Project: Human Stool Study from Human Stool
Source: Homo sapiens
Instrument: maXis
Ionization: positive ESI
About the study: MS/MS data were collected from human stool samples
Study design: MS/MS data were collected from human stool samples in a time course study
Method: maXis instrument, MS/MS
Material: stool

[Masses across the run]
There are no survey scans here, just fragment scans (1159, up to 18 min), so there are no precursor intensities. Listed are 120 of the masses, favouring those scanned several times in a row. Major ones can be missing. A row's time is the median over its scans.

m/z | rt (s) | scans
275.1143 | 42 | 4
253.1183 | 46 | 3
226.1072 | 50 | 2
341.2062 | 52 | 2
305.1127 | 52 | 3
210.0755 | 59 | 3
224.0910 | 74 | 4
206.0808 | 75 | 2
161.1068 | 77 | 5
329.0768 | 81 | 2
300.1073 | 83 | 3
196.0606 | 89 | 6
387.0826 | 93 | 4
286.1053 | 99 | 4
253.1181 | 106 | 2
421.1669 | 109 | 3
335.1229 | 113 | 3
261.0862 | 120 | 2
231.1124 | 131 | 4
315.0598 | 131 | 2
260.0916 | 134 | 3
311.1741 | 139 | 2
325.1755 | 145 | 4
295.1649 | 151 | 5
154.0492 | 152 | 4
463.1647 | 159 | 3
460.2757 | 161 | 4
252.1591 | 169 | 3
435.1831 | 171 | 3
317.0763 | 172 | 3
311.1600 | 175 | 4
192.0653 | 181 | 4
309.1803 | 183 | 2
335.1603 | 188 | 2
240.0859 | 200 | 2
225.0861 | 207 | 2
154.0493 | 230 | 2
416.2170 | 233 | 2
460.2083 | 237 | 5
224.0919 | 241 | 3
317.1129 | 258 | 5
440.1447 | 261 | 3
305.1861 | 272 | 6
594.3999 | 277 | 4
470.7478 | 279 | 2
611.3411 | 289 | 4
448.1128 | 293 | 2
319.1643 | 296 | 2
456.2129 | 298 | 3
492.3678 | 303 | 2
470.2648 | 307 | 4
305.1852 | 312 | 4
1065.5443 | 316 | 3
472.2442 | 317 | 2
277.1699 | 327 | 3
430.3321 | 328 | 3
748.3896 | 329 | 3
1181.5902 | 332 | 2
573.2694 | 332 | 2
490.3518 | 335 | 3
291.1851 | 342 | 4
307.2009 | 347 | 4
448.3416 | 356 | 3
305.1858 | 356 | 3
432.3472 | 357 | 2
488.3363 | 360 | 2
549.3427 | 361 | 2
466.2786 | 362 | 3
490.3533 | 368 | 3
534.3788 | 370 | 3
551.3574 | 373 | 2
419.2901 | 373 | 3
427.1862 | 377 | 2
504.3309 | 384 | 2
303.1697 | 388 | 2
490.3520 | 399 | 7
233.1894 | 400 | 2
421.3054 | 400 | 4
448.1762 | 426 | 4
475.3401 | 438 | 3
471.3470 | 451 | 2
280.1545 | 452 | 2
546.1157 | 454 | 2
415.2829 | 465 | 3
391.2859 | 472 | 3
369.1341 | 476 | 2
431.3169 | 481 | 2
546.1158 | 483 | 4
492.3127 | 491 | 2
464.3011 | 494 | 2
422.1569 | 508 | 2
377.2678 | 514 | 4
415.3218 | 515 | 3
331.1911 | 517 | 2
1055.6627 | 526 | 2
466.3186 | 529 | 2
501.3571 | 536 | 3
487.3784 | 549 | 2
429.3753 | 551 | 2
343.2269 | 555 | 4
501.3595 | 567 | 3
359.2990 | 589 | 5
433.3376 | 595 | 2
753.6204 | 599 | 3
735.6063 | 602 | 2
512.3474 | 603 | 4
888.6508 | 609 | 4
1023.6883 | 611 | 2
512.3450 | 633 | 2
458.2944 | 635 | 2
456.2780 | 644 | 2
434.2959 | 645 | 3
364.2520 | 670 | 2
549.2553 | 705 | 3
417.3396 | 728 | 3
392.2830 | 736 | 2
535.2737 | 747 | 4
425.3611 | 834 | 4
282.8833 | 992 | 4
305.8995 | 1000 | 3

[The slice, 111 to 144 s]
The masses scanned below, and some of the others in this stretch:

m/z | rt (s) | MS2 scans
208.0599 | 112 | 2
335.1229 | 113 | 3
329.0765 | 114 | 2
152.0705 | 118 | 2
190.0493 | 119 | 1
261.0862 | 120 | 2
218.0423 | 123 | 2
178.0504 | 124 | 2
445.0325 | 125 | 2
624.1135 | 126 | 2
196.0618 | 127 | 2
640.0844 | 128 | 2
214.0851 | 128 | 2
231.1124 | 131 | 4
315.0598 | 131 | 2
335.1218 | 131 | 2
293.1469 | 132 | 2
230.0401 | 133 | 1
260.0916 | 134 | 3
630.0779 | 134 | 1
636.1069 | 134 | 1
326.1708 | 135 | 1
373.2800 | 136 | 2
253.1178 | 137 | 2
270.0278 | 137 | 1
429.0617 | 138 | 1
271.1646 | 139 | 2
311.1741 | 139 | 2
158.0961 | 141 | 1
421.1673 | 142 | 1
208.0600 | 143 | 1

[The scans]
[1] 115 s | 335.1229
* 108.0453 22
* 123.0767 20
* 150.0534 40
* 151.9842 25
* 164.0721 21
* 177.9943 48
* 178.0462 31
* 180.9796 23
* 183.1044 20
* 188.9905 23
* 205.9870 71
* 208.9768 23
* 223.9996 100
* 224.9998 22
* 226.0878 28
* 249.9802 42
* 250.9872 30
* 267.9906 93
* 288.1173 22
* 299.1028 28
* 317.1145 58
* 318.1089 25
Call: Neutral losses: 2 H2O to 299.1028. Low-mass fragments fit 108.0453 C6H6NO+. No formula scored well. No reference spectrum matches.

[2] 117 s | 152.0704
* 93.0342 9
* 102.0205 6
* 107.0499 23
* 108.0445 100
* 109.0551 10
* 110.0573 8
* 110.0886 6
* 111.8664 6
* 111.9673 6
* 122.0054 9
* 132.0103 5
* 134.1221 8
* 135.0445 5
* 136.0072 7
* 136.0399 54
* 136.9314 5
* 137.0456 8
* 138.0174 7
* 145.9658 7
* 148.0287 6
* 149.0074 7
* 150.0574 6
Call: C8H10NO2+; most likely C8H9NO2 as [M+H]+. No structure assigned. A better scan would help confirm this.

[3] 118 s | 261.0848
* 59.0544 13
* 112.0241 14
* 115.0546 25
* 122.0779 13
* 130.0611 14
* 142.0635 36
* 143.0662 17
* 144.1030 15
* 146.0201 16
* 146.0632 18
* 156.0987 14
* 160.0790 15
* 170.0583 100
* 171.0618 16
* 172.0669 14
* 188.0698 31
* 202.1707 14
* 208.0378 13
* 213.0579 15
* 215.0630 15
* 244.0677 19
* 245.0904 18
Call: Peaks explained: 170.0583 C9H9NNaO+, 142.0635 C8H9NNa+. Ion formula probably C11H14N2NaO4+.
Ranked candidates for C11H14N2O4 [M+Na]+:
Gly-Tyr, NCC(=O)NC(Cc1ccc(O)cc1)C(=O)O, p=0.07
Felbamate, NC(=O)OCC(COC(N)=O)c1ccccc1, p=0.05
something else, p=0.88

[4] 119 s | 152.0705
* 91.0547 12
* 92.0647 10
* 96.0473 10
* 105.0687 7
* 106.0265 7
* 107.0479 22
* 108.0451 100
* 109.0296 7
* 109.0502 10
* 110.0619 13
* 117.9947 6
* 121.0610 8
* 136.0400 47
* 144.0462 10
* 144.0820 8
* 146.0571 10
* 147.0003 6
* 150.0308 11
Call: Neutral losses: CH3NO to 107.0479. C8H10NO2+; most likely C8H9NO2 as [M+H]+. No structure assigned.

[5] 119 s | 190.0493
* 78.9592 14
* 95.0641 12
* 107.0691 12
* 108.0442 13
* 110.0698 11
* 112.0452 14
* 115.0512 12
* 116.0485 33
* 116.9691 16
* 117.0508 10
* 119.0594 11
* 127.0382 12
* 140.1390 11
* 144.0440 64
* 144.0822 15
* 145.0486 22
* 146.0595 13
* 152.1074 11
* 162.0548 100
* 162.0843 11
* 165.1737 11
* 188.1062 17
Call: Neutral losses: CO to 162.0548, CO2 to 146.0595, CH2O2 to 144.0440, C2H2O3 to 116.0485. Peaks explained: 162.0548 C9H8NO2+, 144.0440 C9H6NO+, 116.0485 C8H6N+. C10H8NO3+; most likely C10H7NO3 as [M+H]+. No structure assigned.

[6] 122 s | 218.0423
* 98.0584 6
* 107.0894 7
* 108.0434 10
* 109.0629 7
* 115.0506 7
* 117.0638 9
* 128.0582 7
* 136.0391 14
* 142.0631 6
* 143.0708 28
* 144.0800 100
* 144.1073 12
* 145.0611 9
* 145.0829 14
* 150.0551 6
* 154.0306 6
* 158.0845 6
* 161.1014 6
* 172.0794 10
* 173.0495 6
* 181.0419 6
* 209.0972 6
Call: Ion formula C9H9NNaO4+; adduct and structure open. This ion alone may not settle the call. Much of the strong signal is not assigned to this ion.

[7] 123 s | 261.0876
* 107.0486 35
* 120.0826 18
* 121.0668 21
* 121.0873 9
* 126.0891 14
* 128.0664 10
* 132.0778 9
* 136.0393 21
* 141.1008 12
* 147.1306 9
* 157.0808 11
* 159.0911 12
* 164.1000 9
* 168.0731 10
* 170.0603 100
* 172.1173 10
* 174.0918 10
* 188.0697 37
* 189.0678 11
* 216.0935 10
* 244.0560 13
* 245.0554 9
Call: C13H13N2O4+; most likely C13H12N2O4 as [M+H]+. No structure assigned.
Ranked candidates for C13H12N2O4 [M+H]+:
O=C(O)C1Cc2c([nH]c3ccccc23)C(C(=O)O)N1, p=0.32
something else, p=0.68

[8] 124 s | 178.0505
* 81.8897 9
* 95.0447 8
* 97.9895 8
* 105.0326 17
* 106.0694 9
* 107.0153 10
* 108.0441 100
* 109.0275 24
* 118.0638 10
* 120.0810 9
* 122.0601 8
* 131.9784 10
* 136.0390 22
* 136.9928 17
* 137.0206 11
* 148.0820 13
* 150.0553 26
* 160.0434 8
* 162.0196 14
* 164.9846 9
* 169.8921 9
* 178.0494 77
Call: Neutral losses: CO to 150.0553, C2H2O to 136.0390. C9H8NO3+; most likely C9H7NO3 as [M+H]+. No structure assigned.

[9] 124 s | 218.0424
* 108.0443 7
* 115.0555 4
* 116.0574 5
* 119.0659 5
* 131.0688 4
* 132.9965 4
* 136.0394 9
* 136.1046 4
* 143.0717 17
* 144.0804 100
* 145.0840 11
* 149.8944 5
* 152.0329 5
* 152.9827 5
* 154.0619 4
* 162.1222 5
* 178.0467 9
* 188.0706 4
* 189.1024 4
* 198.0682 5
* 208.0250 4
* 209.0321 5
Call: Ion formula C9H9NNaO4+; adduct and structure open. This ion alone may not settle the call. Much of the strong signal is not assigned to this ion.

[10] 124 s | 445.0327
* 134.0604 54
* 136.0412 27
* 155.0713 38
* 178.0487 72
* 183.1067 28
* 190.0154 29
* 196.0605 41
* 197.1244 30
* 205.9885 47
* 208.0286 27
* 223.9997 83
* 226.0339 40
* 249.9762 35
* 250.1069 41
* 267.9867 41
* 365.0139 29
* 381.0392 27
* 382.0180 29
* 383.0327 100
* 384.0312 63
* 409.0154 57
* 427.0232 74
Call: Neutral losses: H2O to 427.0232. Candidate ion formulas, none certain: C14H18N2NaO9S2+ 0.25. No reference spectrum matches.

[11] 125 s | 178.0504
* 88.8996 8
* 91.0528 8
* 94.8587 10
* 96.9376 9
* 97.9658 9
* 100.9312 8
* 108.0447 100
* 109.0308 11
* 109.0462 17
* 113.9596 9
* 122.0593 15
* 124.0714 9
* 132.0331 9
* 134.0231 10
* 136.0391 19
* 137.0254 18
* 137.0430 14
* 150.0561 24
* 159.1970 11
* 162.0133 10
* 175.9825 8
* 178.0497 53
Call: Neutral losses: CO to 150.0561, C2H2O to 136.0391. Assigned product ions: 136.0391 C7H6NO2+, 108.0447 C6H6NO+. Ion formula C9H8NO3+; adduct and structure open.
Ranked candidates:
N-Acetyl Mesalazine, CC(=O)Nc1ccc(O)c(C(=O)O)c1 as [M+H-H2O]+, p=0.25
4-(furan-3-ylmethylidene)-2-methyl-1,3-oxazol-5-one, CC1=NC(=Cc2ccoc2)C(=O)O1 as [M+H]+, p=0.03
something else, p=0.72

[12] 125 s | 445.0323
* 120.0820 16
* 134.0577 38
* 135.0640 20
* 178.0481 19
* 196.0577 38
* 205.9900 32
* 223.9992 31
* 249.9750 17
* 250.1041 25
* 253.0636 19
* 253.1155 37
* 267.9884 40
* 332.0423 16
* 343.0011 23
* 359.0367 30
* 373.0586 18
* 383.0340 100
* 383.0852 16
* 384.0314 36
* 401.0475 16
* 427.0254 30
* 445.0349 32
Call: Candidate ion formulas, none certain: C14H18N2NaO9S2+ 0.23. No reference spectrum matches.

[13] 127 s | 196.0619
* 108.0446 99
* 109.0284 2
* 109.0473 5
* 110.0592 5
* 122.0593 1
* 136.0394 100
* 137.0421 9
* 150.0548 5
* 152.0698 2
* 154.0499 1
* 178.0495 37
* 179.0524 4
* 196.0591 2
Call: Formula C9H9NO4, ion [M+H]+. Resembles N-Acetyl Mesalazine (CC(=O)Nc1ccc(O)c(C(=O)O)c1) but not peak for peak; possibly an isomer.

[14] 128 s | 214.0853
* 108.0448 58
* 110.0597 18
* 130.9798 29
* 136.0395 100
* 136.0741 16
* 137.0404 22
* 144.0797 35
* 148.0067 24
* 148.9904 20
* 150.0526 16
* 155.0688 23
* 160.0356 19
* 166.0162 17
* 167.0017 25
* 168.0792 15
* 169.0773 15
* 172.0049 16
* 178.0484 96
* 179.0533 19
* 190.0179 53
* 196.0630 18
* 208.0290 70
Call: Neutral losses: CH2O2 to 168.0792. Ion formula probably C13H12NO2+. A better scan would help confirm this. Much of the strong signal is not assigned to this ion.

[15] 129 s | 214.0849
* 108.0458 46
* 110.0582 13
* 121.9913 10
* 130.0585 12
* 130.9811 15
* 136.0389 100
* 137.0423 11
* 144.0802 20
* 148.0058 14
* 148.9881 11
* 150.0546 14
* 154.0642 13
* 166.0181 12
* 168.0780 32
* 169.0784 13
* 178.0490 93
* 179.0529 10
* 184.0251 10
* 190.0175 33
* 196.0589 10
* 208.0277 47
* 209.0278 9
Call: Neutral losses: CH2O2 to 168.0780, C2H4O2 to 154.0642. Ion formula probably C13H12NO2+. A better scan would help confirm this. Much of the strong signal is not assigned to this ion.

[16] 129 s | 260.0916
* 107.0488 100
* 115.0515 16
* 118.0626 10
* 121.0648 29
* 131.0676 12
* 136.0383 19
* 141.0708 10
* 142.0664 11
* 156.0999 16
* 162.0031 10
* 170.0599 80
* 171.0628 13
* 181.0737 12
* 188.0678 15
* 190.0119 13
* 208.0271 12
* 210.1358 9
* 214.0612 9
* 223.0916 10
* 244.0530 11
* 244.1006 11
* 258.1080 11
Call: C14H14NO4+; most likely C14H13NO4 as [M+H]+. No structure assigned.

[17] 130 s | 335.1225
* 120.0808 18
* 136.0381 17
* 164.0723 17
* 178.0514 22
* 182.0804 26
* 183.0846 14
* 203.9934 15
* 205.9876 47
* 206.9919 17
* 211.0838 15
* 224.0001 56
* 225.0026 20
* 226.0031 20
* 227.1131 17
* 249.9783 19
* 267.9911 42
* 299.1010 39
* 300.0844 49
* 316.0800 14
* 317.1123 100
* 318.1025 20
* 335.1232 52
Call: Neutral losses: H2O to 317.1123, H2O + NH3 to 300.0844, 2 H2O to 299.1010. Low-mass fragments fit 120.0808 C8H10N+. No formula scored well. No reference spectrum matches.

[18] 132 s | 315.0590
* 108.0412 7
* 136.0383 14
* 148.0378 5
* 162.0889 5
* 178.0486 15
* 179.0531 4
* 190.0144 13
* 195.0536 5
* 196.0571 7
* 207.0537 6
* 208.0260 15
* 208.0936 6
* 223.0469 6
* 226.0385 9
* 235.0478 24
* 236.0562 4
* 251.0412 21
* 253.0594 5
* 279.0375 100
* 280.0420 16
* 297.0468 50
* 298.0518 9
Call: Neutral losses: H2O to 297.0468, 2 H2O to 279.0375, CH2O2 + H2O to 251.0412. C15H11N2O6+; most likely C15H10N2O6 as [M+H]+. No structure assigned.

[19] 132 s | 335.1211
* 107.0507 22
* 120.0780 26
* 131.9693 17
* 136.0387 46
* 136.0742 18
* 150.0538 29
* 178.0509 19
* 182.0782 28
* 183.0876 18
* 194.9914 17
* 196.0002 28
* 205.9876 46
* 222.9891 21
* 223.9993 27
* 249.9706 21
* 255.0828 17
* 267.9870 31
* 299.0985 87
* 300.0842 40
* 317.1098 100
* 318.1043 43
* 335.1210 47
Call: Neutral losses: H2O to 317.1098, H2O + NH3 to 300.0842, 2 H2O to 299.0985. Ion formula probably C17H17F2N2O3+.

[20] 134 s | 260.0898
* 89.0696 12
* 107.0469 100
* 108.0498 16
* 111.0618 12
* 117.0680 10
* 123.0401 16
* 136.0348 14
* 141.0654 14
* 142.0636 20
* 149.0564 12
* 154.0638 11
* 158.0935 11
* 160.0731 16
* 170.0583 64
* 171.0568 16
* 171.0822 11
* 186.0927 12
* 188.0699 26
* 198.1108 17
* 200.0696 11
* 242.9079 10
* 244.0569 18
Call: Neutral losses: C2H4O2 to 200.0696. Ion formula probably C12H15NNaO4+.

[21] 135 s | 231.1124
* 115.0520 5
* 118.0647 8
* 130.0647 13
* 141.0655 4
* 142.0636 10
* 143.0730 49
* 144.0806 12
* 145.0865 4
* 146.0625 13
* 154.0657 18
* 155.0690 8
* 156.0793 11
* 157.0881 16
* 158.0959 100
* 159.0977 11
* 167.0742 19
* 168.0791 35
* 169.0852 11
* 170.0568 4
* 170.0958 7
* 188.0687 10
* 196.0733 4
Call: Neutral losses: C2H5NO2 to 156.0793. Assigned product ions: 158.0959 C11H12N+, 154.0657 C11H8N+, 144.0806 C10H10N+, 130.0647 C9H8N+. [M+H]+ of C13H14N2O2, probably Tetrahydroharman-3-carboxylic acid, CC1NC(C(=O)O)Cc2c1[nH]c1ccccc21. Likely class: Harmala alkaloids.
Ranked candidates for C13H14N2O2 [M+H]+:
Tetrahydroharman-3-carboxylic acid, CC1NC(C(=O)O)Cc2c1[nH]c1ccccc21, p=0.72
CC1c2c([nH]c3ccccc23)CNC1C(=O)O, p=0.04
something else, p=0.24

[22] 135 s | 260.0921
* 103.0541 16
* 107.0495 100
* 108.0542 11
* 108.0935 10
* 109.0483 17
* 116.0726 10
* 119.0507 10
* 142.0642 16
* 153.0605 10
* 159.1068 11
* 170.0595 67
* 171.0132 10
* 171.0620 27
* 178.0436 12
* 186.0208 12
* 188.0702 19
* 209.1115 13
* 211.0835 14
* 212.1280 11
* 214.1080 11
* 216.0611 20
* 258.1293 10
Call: C14H14NO4+; most likely C14H13NO4 as [M+H]+. No structure assigned.

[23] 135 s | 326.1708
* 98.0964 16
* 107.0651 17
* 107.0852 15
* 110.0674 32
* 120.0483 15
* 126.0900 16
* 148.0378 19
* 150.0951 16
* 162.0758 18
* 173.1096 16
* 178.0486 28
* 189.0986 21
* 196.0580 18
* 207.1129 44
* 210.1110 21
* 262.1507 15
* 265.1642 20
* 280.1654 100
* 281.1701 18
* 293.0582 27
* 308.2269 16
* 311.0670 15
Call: Neutral losses: CH2O2 to 280.1654. Low-mass fragments fit 107.0852 C8H11+, 98.0964 C6H12N+. No formula scored well. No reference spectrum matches.

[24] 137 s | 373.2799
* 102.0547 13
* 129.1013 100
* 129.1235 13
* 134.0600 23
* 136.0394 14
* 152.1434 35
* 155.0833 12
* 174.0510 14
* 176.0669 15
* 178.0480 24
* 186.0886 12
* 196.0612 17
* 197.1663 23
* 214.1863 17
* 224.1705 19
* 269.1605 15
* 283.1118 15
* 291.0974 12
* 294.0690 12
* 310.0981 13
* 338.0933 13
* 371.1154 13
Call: Low-mass fragments fit 152.1434 C10H18N+, 102.0547 C4H8NO2+. No formula scored well. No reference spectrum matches.

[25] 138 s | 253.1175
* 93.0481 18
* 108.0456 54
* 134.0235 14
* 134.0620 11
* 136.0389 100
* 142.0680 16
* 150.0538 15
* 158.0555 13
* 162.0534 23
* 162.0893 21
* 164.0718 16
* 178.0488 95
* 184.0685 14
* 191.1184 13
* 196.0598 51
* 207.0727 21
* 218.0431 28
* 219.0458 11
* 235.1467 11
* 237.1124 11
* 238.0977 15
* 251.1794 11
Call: Neutral losses: C3H9NO2 to 162.0534. Ion formula probably C12H17N2O4+. This spectrum alone may not be enough to confirm it.

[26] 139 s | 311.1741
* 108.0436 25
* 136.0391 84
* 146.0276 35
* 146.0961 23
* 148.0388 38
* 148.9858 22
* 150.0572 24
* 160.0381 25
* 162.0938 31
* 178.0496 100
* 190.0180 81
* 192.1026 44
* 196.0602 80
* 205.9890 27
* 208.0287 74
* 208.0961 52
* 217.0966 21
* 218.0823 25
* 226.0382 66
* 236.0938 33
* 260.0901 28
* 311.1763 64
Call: Low-mass fragments fit 146.0961 C10H12N+. No formula scored well. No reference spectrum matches.

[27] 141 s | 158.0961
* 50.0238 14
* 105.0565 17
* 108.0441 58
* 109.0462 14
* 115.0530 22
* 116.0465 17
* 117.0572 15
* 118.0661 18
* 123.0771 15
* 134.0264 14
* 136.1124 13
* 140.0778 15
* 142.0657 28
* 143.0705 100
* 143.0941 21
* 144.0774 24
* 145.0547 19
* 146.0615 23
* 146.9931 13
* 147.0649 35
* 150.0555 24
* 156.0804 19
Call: Ion formula probably C11H12N+. Much of the strong signal is not assigned to this ion.

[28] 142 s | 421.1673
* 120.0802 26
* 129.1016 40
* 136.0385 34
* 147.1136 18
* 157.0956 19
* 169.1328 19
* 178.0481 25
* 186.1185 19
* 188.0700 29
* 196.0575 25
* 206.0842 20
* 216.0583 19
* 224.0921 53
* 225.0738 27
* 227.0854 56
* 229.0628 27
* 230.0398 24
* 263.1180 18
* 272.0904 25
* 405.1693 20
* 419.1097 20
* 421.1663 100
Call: Low-mass fragments fit 120.0802 C8H10N+. No formula scored well. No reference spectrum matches.

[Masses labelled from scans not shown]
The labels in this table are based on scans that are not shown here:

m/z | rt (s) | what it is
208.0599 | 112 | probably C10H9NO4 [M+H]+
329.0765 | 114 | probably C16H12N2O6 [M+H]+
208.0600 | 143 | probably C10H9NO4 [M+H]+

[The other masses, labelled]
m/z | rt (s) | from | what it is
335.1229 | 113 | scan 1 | not assigned
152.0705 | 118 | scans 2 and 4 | probably C8H9NO2 [M+H]+
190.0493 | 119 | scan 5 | probably C10H7NO3 [M+H]+
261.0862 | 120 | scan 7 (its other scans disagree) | probably C13H12N2O4 [M+H]+
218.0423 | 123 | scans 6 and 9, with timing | probably [M+Na]+ of the molecule that gives 196.0618 (tentatively N-Acetyl Mesalazine or an isomer)
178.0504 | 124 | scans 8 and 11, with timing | probably [M+H-H2O]+ of the molecule that gives 196.0618 (tentatively N-Acetyl Mesalazine or an isomer)
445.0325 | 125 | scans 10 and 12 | not assigned
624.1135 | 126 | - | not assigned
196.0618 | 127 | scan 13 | tentatively N-Acetyl Mesalazine or an isomer, C9H9NO4 [M+H]+
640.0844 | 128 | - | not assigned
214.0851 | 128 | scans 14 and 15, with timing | probably [M+H-NH3]+ of the molecule that gives 231.1124 (likely Tetrahydroharman-3-carboxylic acid)
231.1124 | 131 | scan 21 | likely Tetrahydroharman-3-carboxylic acid, C13H14N2O2 [M+H]+
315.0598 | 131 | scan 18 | probably C15H10N2O6 [M+H]+
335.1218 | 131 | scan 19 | tentatively C17H17F2N2O3+
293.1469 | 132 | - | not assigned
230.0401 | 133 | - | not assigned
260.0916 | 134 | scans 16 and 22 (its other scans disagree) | probably C14H13NO4 [M+H]+
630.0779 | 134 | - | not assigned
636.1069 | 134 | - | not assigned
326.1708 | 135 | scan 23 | not assigned
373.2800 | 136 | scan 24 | not assigned
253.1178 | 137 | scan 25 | tentatively C12H17N2O4+
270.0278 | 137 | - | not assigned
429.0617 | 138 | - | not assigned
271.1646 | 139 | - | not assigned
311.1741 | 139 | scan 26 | not assigned
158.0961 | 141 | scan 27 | tentatively C11H12N+ (the spectrum may be mixed)
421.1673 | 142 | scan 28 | not assigned

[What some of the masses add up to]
- At 127 s, 3 masses probably come from one molecule, tentatively N-Acetyl Mesalazine or an isomer (C9H9NO4): 196.0618 [M+H]+, 218.0423 [M+Na]+ and 178.0504 [M+H-H2O]+.
- At 131 s, 2 masses probably come from one molecule, likely Tetrahydroharman-3-carboxylic acid (C13H14N2O2): 231.1124 [M+H]+ and 214.0851 [M+H-NH3]+.